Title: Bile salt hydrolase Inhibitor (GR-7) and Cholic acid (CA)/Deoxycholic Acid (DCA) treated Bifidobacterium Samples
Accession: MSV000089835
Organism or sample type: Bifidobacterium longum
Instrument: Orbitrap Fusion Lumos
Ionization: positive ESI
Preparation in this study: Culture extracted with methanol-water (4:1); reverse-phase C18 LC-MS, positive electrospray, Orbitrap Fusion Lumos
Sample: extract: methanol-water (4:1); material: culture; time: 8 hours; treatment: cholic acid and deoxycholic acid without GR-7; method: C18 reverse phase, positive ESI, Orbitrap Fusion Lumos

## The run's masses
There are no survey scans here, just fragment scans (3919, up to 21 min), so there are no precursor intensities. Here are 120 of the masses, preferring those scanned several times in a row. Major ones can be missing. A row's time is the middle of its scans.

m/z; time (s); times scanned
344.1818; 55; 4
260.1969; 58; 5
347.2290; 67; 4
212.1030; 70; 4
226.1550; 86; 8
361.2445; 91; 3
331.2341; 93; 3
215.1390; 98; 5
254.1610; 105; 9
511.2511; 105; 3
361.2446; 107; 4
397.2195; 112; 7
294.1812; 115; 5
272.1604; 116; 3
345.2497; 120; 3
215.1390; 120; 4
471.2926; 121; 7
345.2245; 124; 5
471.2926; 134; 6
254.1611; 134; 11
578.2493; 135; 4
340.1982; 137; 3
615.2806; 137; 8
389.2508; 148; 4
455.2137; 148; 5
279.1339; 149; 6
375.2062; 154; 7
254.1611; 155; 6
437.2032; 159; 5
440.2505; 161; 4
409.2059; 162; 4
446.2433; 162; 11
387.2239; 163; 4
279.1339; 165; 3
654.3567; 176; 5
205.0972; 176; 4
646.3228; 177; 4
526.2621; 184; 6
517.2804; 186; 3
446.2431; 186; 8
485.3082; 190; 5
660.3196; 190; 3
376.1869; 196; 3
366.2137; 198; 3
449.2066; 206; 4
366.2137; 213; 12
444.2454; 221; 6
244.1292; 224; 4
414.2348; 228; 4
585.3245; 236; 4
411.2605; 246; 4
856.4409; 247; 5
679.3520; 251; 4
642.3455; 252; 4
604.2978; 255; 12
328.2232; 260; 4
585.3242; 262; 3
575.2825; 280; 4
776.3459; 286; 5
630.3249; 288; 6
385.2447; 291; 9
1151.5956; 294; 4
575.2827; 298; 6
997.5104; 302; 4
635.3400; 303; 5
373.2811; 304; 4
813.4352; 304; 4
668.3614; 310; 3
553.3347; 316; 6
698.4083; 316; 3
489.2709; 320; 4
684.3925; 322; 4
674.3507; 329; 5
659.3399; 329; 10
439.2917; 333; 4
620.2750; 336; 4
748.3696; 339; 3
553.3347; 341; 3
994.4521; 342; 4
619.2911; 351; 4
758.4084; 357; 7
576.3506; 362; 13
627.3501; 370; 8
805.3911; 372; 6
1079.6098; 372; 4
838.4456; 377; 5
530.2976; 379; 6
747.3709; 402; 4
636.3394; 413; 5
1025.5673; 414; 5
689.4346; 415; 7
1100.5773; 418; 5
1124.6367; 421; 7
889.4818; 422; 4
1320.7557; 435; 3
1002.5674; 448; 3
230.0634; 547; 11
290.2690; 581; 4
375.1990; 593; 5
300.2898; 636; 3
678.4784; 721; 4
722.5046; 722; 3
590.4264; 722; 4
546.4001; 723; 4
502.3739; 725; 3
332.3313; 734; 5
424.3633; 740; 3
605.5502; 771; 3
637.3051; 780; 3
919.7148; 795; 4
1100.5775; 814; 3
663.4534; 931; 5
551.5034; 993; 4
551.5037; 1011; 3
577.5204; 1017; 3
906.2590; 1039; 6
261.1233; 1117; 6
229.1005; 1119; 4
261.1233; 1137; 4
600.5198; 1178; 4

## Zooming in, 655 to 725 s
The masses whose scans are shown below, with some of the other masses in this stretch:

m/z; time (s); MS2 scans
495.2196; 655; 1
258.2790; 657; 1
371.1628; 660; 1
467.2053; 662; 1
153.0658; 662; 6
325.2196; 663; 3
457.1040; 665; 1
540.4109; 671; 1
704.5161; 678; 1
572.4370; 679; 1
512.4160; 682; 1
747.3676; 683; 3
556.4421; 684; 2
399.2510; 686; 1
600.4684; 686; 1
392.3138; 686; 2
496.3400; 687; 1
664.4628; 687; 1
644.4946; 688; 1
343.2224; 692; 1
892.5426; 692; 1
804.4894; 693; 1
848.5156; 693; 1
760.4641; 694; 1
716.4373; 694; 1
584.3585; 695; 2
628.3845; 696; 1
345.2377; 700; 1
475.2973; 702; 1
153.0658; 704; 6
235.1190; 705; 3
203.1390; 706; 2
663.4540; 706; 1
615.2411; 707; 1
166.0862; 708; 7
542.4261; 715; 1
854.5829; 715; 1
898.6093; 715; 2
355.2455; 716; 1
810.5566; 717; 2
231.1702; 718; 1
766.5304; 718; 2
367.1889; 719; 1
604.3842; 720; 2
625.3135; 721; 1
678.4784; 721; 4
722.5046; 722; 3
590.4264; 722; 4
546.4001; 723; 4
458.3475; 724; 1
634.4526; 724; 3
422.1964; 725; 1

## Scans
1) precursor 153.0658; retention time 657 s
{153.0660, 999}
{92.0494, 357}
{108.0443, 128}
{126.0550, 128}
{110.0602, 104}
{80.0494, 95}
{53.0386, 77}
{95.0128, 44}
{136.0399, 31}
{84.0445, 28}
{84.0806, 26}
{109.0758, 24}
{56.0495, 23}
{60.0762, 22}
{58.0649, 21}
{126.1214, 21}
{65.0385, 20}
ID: Level 3: C7H8N2O2 | [M+H]+ | C(=N)(O)c1cn(C)ccc1=O or isomer.
Peak formulas, by exact mass: 153.0660: C7H9N2O2+ (precursor); 136.0399: C7H6NO2+ loss of NH3; 108.0443: C6H6NO+ loss of CH3NO; 95.0128: C5H3O2+ loss of C2H6N2; 92.0494: C6H6N+ loss of CH3NO2; 84.0445: C4H6NO+ loss of C3H3NO; 80.0494: C5H6N+ loss of C2H3NO2; 53.0386: C4H5+

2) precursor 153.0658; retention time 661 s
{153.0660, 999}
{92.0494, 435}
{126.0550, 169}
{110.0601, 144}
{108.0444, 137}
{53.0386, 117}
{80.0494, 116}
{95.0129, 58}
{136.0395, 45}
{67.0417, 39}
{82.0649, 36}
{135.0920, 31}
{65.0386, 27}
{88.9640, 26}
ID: [M+H]+ of C7H8N2O2; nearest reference Cn1ccc(=O)c(C(=N)O)c1, or a close isomer.
Peak formulas, by exact mass: 153.0660: C7H9N2O2+ (precursor); 136.0395: C7H6NO2+ loss of NH3; 108.0444: C6H6NO+ loss of CH3NO; 95.0129: C5H3O2+ loss of C2H6N2; 92.0494: C6H6N+ loss of CH3NO2; 80.0494: C5H6N+ loss of C2H3NO2; 53.0386: C4H5+

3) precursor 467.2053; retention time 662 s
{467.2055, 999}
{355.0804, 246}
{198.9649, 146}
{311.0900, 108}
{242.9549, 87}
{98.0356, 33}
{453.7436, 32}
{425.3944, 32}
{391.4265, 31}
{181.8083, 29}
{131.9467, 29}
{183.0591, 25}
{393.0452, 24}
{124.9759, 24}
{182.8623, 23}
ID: Formula candidates: C19H35N2O9S+ 0.22. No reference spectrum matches.

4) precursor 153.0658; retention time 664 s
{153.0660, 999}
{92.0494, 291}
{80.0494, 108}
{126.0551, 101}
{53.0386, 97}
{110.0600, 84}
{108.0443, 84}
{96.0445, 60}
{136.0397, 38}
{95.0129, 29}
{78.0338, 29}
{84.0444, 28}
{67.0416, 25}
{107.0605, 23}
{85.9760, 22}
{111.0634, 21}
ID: C7H8N2O2, [M+H]+: Cn1ccc(=O)c(C(=N)O)c1 or an isomer (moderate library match).
Peak formulas, by exact mass: 153.0660: C7H9N2O2+ (precursor); 136.0397: C7H6NO2+ loss of NH3; 108.0443: C6H6NO+ loss of CH3NO; 95.0129: C5H3O2+ loss of C2H6N2; 92.0494: C6H6N+ loss of CH3NO2; 84.0444: C4H6NO+ loss of C3H3NO; 80.0494: C5H6N+ loss of C2H3NO2; 78.0338: C5H4N+ loss of C2H5NO2; 53.0386: C4H5+

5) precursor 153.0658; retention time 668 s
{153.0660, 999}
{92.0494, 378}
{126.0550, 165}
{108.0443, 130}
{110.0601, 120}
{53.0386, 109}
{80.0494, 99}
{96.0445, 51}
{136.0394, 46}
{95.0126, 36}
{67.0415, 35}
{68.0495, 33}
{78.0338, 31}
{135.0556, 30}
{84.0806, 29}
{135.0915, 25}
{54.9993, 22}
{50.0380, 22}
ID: [M+H]+ of C7H8N2O2; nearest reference Cn1ccc(=O)c(C(=N)O)c1, or a close isomer.
Peak formulas, by exact mass: 153.0660: C7H9N2O2+ (precursor); 136.0394: C7H6NO2+ loss of NH3; 108.0443: C6H6NO+ loss of CH3NO; 95.0126: C5H3O2+ loss of C2H6N2; 92.0494: C6H6N+ loss of CH3NO2; 80.0494: C5H6N+ loss of C2H3NO2; 78.0338: C5H4N+ loss of C2H5NO2; 68.0495: C4H6N+ loss of C3H3NO2; 53.0386: C4H5+

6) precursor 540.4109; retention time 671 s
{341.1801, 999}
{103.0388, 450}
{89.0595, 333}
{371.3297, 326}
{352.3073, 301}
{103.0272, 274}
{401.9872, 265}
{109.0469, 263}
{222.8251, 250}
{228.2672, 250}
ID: Ion formula probably C27H58NO9+. Estimated probability 0.56.
Peak formulas, by exact mass: 341.1801: C14H29O9+; 103.0388: C4H7O3+; 89.0595: C4H9O2+

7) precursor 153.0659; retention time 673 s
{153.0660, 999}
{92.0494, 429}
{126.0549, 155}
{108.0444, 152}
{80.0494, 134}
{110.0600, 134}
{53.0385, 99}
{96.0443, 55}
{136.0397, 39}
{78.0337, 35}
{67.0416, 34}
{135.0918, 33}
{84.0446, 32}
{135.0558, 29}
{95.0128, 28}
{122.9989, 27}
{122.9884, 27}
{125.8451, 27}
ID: [M+H]+ of C7H8N2O2; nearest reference Cn1ccc(=O)c(C(=N)O)c1, or a close isomer. The spectrum does not separate it from N1-Methyl-2-pyridone-5-carboxamide (Cn1cc(C(=N)O)ccc1=O).
Peak formulas, by exact mass: 153.0660: C7H9N2O2+ (precursor); 136.0397: C7H6NO2+ loss of NH3; 108.0444: C6H6NO+ loss of CH3NO; 95.0128: C5H3O2+ loss of C2H6N2; 92.0494: C6H6N+ loss of CH3NO2; 84.0446: C4H6NO+ loss of C3H3NO; 80.0494: C5H6N+ loss of C2H3NO2; 78.0337: C5H4N+ loss of C2H5NO2; 53.0385: C4H5+

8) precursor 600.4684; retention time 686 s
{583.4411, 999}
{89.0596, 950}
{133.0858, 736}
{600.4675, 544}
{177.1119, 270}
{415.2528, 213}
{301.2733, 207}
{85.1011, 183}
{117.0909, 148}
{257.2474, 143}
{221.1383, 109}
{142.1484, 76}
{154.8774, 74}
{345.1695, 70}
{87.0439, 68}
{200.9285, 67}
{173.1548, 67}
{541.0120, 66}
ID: Formula C30H62O10, ion [M+NH4]+. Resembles Polidocanol (CCCCCCCCCCCCOCCOCCOCCOCCOCCOCCOCCOCCOCCO) but not peak for peak; possibly an isomer. Chain, branch and double-bond positions are not determined.
Peak formulas, by exact mass: 600.4675: C30H66NO10+ (precursor); 583.4411: C30H63O10+ loss of NH3; 301.2733: C18H37O3+; 257.2474: C16H33O2+; 177.1119: C8H17O4+; 133.0858: C6H13O3+; 117.0909: C6H13O2+; 89.0596: C4H9O2+; 85.1011: C6H13+

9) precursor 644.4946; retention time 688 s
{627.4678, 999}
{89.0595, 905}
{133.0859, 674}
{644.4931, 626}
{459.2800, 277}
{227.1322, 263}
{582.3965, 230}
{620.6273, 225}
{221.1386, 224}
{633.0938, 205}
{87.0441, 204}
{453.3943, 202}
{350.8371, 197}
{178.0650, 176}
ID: [M+NH4]+ of C32H66O11; a weak lead is CCCCCCCCCCCCOCCOCCOCCOCCOCCOCCOCCOCCOCCOCCO or something close to it. Estimated probability 0.66.
Peak formulas, by exact mass: 644.4931: C32H70NO11+ (precursor); 627.4678: C32H67O11+ loss of NH3; 459.2800: C20H43O11+; 221.1386: C10H21O5+; 178.0650: C13H8N+; 133.0859: C6H13O3+; 89.0595: C4H9O2+; 87.0441: C4H7O2+

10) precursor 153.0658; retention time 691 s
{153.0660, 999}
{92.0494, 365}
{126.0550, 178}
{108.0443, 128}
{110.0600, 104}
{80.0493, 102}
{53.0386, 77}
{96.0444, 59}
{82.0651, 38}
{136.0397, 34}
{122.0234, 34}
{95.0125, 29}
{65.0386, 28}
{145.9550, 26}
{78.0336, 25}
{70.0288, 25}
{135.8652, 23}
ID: N1-Methyl-2-pyridone-5-carboxamide, Cn1cc(C(N)=O)ccc1=O or a close isomer (C7H8N2O2, [M+H]+). Estimated probability 0.96.
Peak formulas, by exact mass: 153.0660: C7H9N2O2+ (precursor); 136.0397: C7H6NO2+ loss of NH3; 126.0550: C6H8NO2+ loss of HCN; 122.0234: C6H4NO2+ loss of CH5N; 110.0600: C6H8NO+ loss of HNCO; 108.0443: C6H6NO+ loss of CH3NO; 96.0444: C5H6NO+ loss of C2H3NO; 95.0125: C5H3O2+ loss of C2H6N2; 92.0494: C6H6N+ loss of CH3NO2; 82.0651: C5H8N+ loss of C2HNO2; 80.0493: C5H6N+ loss of C2H3NO2; 78.0336: C5H4N+ loss of C2H5NO2; 70.0288: C3H4NO+ loss of C4H5NO; 65.0386: C5H5+ loss of C2H4N2O2; 53.0386: C4H5+
Chance of each structure for C7H8N2O2 [M+H]+: N1-Methyl-2-pyridone-5-carboxamide, Cn1cc(C(N)=O)ccc1=O (48%); none of these (52%)

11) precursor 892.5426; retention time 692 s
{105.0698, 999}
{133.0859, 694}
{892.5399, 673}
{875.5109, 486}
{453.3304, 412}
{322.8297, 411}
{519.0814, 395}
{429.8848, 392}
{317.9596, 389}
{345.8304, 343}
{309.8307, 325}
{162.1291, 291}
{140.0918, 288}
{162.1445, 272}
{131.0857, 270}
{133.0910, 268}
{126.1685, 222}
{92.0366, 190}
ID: By mass alone: 133.0859 C6H13O3+, 131.0857 C10H11+, 105.0698 C8H9+. Formula: undetermined. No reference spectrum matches.

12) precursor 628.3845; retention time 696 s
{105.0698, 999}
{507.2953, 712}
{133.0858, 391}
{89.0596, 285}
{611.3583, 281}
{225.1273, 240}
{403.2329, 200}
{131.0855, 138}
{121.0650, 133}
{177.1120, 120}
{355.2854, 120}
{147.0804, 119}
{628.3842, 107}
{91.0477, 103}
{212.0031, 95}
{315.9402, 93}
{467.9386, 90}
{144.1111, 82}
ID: Ion formula probably C36H54NO8+. Estimated probability 0.78.
Peak formulas, by exact mass: 628.3842: C36H54NO8+ (precursor); 611.3583: C36H51O8+ loss of NH3; 507.2953: C28H43O8+; 403.2329: C20H35O8+; 225.1273: C16H17O+; 147.0804: C10H11O+; 131.0855: C10H11+; 121.0650: C8H9O+; 105.0698: C8H9+

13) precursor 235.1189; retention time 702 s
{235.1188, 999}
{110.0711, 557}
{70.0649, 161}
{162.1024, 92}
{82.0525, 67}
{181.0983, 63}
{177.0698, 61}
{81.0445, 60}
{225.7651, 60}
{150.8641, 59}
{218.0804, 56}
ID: Likely Cyclo(his-pro), O=C1C(Cc2cnc[nH]2)N=C(O)C2CCCN12 or a close isomer (C11H14N4O2, [M+H]+). Estimated probability 0.86.
Peak formulas, by exact mass: 235.1188: C11H15N4O2+ (precursor); 162.1024: C9H12N3+ loss of C2H3NO2; 110.0711: C5H8N3+; 81.0445: C4H5N2+; 70.0649: C4H8N+
Chance of each structure for C11H14N4O2 [M+H]+: Cyclo(his-pro), O=C1C(Cc2cnc[nH]2)N=C(O)C2CCCN12 (41%); none of these (59%)

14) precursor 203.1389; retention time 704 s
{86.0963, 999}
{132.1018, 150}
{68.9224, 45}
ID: Likely formula C9H18N2O3 ([M+H]+, ion C9H19N2O3+). Estimated probability 0.83. Likely class: Carboxylic acids and derivatives.
Peak formulas, by exact mass: 132.1018: C6H14NO2+ loss of C3H5NO; 86.0963: C5H12N+
Chance of each structure for C9H18N2O3 [M+H]+: Ala-Leu, CC(C)CC(NC(=O)C(C)N)C(=O)O (41%); Leu-ala, CC(C)CC(N)C(=O)NC(C)C(=O)O (7%); H-Beta-Ala-Leu-OH, CC(C)CC(NC(=O)CCN)C(=O)O (4%); none of these (48%)

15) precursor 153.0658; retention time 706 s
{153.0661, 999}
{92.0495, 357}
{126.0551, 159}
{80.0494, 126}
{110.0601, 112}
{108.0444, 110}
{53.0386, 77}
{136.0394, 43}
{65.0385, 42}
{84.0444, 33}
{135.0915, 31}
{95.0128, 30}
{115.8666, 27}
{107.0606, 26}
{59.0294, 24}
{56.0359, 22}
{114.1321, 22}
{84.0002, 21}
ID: C7H8N2O2, [M+H]+: c1cc(=O)c(C(=N)O)cn1C or an isomer (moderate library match).
Peak formulas, by exact mass: 153.0661: C7H9N2O2+ (precursor); 136.0394: C7H6NO2+ loss of NH3; 108.0444: C6H6NO+ loss of CH3NO; 95.0128: C5H3O2+ loss of C2H6N2; 92.0495: C6H6N+ loss of CH3NO2; 84.0444: C4H6NO+ loss of C3H3NO; 80.0494: C5H6N+ loss of C2H3NO2; 53.0386: C4H5+

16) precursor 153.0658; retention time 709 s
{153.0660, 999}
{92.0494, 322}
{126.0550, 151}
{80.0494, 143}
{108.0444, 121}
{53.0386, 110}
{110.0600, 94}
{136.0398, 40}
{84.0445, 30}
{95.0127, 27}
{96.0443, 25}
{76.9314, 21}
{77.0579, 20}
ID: [M+H]+ of C7H8N2O2; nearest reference Cn1ccc(=O)c(C(=N)O)c1, or a close isomer.
Peak formulas, by exact mass: 153.0660: C7H9N2O2+ (precursor); 136.0398: C7H6NO2+ loss of NH3; 108.0444: C6H6NO+ loss of CH3NO; 95.0127: C5H3O2+ loss of C2H6N2; 92.0494: C6H6N+ loss of CH3NO2; 84.0445: C4H6NO+ loss of C3H3NO; 80.0494: C5H6N+ loss of C2H3NO2; 53.0386: C4H5+

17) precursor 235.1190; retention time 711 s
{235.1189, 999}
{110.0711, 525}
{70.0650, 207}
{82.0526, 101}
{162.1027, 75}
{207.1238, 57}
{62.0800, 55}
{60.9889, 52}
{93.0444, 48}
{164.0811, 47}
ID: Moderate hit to Cyclo(his-pro), O=C1NC(Cc2cnc[nH]2)C(=O)N2CCCC12; C11H14N4O2 as [M+H]+. The formula is firmer than the structure.
Peak formulas, by exact mass: 235.1189: C11H15N4O2+ (precursor); 207.1238: C10H15N4O+ loss of CO; 162.1027: C9H12N3+ loss of C2H3NO2; 110.0711: C5H8N3+; 93.0444: C5H5N2+; 70.0650: C4H8N+

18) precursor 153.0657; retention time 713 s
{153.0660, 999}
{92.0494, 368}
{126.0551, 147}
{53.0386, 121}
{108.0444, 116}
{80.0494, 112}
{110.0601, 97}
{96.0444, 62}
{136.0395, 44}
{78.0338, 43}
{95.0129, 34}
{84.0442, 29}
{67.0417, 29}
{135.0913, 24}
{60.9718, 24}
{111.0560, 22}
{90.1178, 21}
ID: Level 3: C7H8N2O2 | [M+H]+ | Cn1ccc(=O)c(C(=N)O)c1 or isomer.
Peak formulas, by exact mass: 153.0660: C7H9N2O2+ (precursor); 136.0395: C7H6NO2+ loss of NH3; 108.0444: C6H6NO+ loss of CH3NO; 95.0129: C5H3O2+ loss of C2H6N2; 92.0494: C6H6N+ loss of CH3NO2; 84.0442: C4H6NO+ loss of C3H3NO; 80.0494: C5H6N+ loss of C2H3NO2; 78.0338: C5H4N+ loss of C2H5NO2; 53.0386: C4H5+

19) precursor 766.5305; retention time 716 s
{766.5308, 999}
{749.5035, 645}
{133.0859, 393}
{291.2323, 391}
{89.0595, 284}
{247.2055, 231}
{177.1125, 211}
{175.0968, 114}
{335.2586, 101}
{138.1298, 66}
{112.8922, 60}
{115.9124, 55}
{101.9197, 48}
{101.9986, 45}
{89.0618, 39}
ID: Ion formula probably C39H76NO13+. Estimated probability 0.59.
Peak formulas, by exact mass: 766.5308: C39H76NO13+ (precursor); 749.5035: C39H73O13+ loss of NH3; 335.2586: C21H35O3+; 291.2323: C19H31O2+; 247.2055: C17H27O+; 177.1125: C8H17O4+; 175.0968: C8H15O4+; 133.0859: C6H13O3+; 89.0595: C4H9O2+
Chance of each structure for C39H72O13 [M+NH4]+: CCCCCCCCCc1ccc(OCCOCCOCCOCCOCCOCCOCCOCCOCCOCCOCCOCCO)cc1 (48%); none of these (52%)

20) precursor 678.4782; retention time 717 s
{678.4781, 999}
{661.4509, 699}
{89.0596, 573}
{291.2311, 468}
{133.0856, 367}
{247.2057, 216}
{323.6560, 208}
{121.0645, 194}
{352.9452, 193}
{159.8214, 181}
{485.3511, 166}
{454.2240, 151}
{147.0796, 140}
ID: Tentatively CCCCCCCCCc1ccc(OCCOCCOCCOCCOCCOCCOCCOCCOCCOCCO)cc1 (C35H64O11, [M+NH4]+). Estimated probability 0.56.
Peak formulas, by exact mass: 678.4781: C35H68NO11+ (precursor); 661.4509: C35H65O11+ loss of NH3; 291.2311: C19H31O2+; 247.2057: C17H27O+; 147.0796: C10H11O+; 133.0856: C6H13O3+; 121.0645: C8H9O+; 89.0596: C4H9O2+
Chance of each structure for C35H64O11 [M+NH4]+: CCCCCCCCCc1ccc(OCCOCCOCCOCCOCCOCCOCCOCCOCCOCCO)cc1 (56%); none of these (44%)

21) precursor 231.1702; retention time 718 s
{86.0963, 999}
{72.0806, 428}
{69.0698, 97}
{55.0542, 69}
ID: [M+H]+ of C11H22N2O3; a weak lead is H-Ile-Val-OH, CCC(C)C(N)C(=O)NC(C(=O)O)C(C)C or something close to it. Estimated probability 0.57. Likely class: Carboxylic acids and derivatives.
Peak formulas, by exact mass: 86.0963: C5H12N+; 72.0806: C4H10N+; 69.0698: C5H9+; 55.0542: C4H7+
Chance of each structure for C11H22N2O3 [M+H]+: H-Ile-Val-OH, CCC(C)C(N)C(=O)NC(C(=O)O)C(C)C (29%); Leucylvaline, CC(C)CC(N)C(=O)NC(C(=O)O)C(C)C (6%); none of these (65%)

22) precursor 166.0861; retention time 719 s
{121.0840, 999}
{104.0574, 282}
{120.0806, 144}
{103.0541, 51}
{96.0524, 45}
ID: Composition C9H12NO2+; not identified further. Some main peaks are unassigned, so the spectrum may be mixed.

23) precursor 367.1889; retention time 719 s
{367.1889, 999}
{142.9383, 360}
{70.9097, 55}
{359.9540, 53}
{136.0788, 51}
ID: Ion formula probably C17H36O2PS2+. Estimated probability 0.54.
Peak formulas, by exact mass: 367.1889: C17H36O2PS2+ (precursor); 142.9383: CH4O2PS2+

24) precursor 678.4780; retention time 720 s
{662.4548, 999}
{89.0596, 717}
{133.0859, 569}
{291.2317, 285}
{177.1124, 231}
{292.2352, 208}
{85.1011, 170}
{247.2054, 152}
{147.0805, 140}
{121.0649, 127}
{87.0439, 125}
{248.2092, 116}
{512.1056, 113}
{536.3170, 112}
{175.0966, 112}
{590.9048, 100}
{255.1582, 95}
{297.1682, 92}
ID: Ion formula probably C35H68NO11+. Estimated probability 0.89.
Peak formulas, by exact mass: 291.2317: C19H31O2+; 255.1582: C14H23O4+; 247.2054: C17H27O+; 177.1124: C8H17O4+; 175.0966: C8H15O4+; 147.0805: C10H11O+; 133.0859: C6H13O3+; 121.0649: C8H9O+; 89.0596: C4H9O2+; 87.0439: C4H7O2+; 85.1011: C6H13+

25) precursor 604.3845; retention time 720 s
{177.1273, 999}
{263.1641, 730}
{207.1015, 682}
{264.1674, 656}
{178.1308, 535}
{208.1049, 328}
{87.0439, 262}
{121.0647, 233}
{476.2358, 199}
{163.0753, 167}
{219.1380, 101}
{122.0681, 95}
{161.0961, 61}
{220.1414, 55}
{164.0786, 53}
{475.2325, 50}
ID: Cc1cc(CCC(=O)OCCOCCOCCOC(=O)CCc2cc(C)c(O)c(C(C)(C)C)c2)cc(C(C)(C)C)c1O or a close isomer (C34H50O8, [M+NH4]+). Estimated probability 0.93.
Peak formulas, by exact mass: 475.2325: C26H35O8+; 263.1641: C16H23O3+; 219.1380: C14H19O2+; 207.1015: C12H15O3+; 177.1273: C12H17O+; 163.0753: C10H11O2+; 161.0961: C11H13O+; 121.0647: C8H9O+; 87.0439: C4H7O2+
Chance of each structure for C34H50O8 [M+NH4]+: Cc1cc(CCC(=O)OCCOCCOCCOC(=O)CCc2cc(C)c(O)c(C(C)(C)C)c2)cc(C(C)(C)C)c1O (45%); none of these (55%)

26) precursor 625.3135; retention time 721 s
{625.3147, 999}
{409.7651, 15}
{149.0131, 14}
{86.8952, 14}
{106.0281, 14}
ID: Elutes with scan 25, and the two masses fit one molecule, C34H50O8, as [M+NH4]+ there and [M+K]+ here. The ion is then C34H50KO8+.

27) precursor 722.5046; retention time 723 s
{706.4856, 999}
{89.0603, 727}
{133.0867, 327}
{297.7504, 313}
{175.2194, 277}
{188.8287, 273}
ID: Tentatively CCCCCCCCCc1ccc(OCCOCCOCCOCCOCCOCCOCCOCCOCCOCCOCCO)cc1 (C37H68O12, [M+NH4]+). A better scan would help confirm this. Estimated probability 0.60.
Peak formulas, by exact mass: 133.0867: C6H13O3+; 89.0603: C4H9O2+
Chance of each structure for C37H68O12 [M+NH4]+: CCCCCCCCCc1ccc(OCCOCCOCCOCCOCCOCCOCCOCCOCCOCCOCCO)cc1 (60%); none of these (40%)

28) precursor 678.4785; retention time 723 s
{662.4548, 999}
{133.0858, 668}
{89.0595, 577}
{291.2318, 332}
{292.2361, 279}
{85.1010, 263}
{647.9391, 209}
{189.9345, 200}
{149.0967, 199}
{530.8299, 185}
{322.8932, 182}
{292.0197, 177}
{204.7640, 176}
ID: Likely formula C35H64O11 ([M+NH4]+, ion C35H68NO11+).

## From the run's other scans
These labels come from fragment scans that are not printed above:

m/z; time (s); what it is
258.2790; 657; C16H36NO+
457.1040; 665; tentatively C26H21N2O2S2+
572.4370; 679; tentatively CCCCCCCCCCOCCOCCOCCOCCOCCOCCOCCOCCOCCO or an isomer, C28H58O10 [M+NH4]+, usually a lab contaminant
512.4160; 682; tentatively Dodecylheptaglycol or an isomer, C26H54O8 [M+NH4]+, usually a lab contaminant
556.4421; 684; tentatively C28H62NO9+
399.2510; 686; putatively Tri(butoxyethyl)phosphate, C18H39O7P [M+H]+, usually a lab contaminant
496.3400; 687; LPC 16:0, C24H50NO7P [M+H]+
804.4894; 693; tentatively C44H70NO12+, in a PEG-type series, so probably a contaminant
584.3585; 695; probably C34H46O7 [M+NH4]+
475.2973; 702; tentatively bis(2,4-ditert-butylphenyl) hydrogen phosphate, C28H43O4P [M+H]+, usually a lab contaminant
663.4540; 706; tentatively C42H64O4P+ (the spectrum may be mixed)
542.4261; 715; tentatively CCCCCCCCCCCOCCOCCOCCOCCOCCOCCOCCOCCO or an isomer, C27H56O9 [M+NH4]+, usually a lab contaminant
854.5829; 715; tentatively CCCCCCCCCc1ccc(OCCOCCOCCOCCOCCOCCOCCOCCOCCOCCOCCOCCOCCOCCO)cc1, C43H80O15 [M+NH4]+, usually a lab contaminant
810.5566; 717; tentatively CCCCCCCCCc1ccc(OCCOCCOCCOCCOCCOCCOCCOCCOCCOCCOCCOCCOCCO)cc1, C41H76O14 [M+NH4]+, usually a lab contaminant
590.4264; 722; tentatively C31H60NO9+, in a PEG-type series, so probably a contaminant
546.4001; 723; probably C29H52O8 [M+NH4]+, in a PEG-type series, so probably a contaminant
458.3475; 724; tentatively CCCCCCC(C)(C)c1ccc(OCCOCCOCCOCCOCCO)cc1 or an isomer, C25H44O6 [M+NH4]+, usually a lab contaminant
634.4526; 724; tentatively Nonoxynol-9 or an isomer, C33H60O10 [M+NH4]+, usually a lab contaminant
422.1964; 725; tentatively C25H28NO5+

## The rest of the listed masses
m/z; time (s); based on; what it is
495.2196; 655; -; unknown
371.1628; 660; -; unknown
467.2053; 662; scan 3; unknown
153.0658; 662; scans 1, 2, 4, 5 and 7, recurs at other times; tentatively Cn1ccc(=O)c(C(=N)O)c1 or an isomer, C7H8N2O2 [M+H]+ (perhaps background, or a peak's tail)
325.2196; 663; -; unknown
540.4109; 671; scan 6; tentatively C27H58NO9+
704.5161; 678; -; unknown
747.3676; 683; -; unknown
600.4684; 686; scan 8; tentatively Polidocanol or an isomer, C30H62O10 [M+NH4]+, usually a lab contaminant
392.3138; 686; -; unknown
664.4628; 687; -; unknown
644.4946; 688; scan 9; tentatively CCCCCCCCCCCCOCCOCCOCCOCCOCCOCCOCCOCCOCCOCCO or an isomer, C32H66O11 [M+NH4]+, usually a lab contaminant
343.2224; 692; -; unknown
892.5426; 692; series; probably an ethoxylated polymer, in a series 44.026 Da apart in neutral mass
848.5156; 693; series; probably an ethoxylated polymer, in a series 44.026 Da apart in neutral mass
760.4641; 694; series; probably an ethoxylated polymer, in a series 44.026 Da apart in neutral mass
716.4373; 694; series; probably an ethoxylated polymer, in a series 44.026 Da apart in neutral mass
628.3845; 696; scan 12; tentatively C36H54NO8+
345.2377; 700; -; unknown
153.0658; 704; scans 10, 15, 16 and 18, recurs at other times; N1-Methyl-2-pyridone-5-carboxamide or an isomer, C7H8N2O2 [M+H]+ (perhaps background, or a peak's tail)
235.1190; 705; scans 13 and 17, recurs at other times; likely Cyclo(his-pro) or an isomer, C11H14N4O2 [M+H]+ (perhaps background, or a peak's tail)
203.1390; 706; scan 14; probably C9H18N2O3 [M+H]+
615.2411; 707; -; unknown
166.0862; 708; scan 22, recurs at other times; probably C9H12NO2+ (the spectrum may be mixed) (perhaps background, or a peak's tail)
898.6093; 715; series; probably an ethoxylated polymer, in a series 44.026 Da apart in neutral mass
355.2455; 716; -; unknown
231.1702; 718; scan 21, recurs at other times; tentatively H-Ile-Val-OH or an isomer, C11H22N2O3 [M+H]+ (perhaps background, or a peak's tail)
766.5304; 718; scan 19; tentatively C39H76NO13+, in a PEG-type series, so probably a contaminant
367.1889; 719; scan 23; tentatively C17H36O2PS2+
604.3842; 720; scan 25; Cc1cc(CCC(=O)OCCOCCOCCOC(=O)CCc2cc(C)c(O)c(C(C)(C)C)c2)cc(C(C)(C)C)c1O or an isomer, C34H50O8 [M+NH4]+, usually a lab contaminant
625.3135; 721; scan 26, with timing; probably [M+K]+ of the molecule that gives 604.3842 (C34H50O8), usually a lab contaminant
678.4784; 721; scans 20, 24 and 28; tentatively CCCCCCCCCc1ccc(OCCOCCOCCOCCOCCOCCOCCOCCOCCOCCO)cc1, C35H64O11 [M+NH4]+, usually a lab contaminant
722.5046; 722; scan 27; tentatively CCCCCCCCCc1ccc(OCCOCCOCCOCCOCCOCCOCCOCCOCCOCCOCCO)cc1, C37H68O12 [M+NH4]+, usually a lab contaminant

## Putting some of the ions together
- At 720 s, 2 masses probably come from one molecule, Cc1cc(CCC(=O)OCCOCCOCCOC(=O)CCc2cc(C)c(O)c(C(C)(C)C)c2)cc(C(C)(C)C)c1O or an isomer (C34H50O8), usually a lab contaminant: 604.3842 [M+NH4]+ and 625.3135 [M+K]+.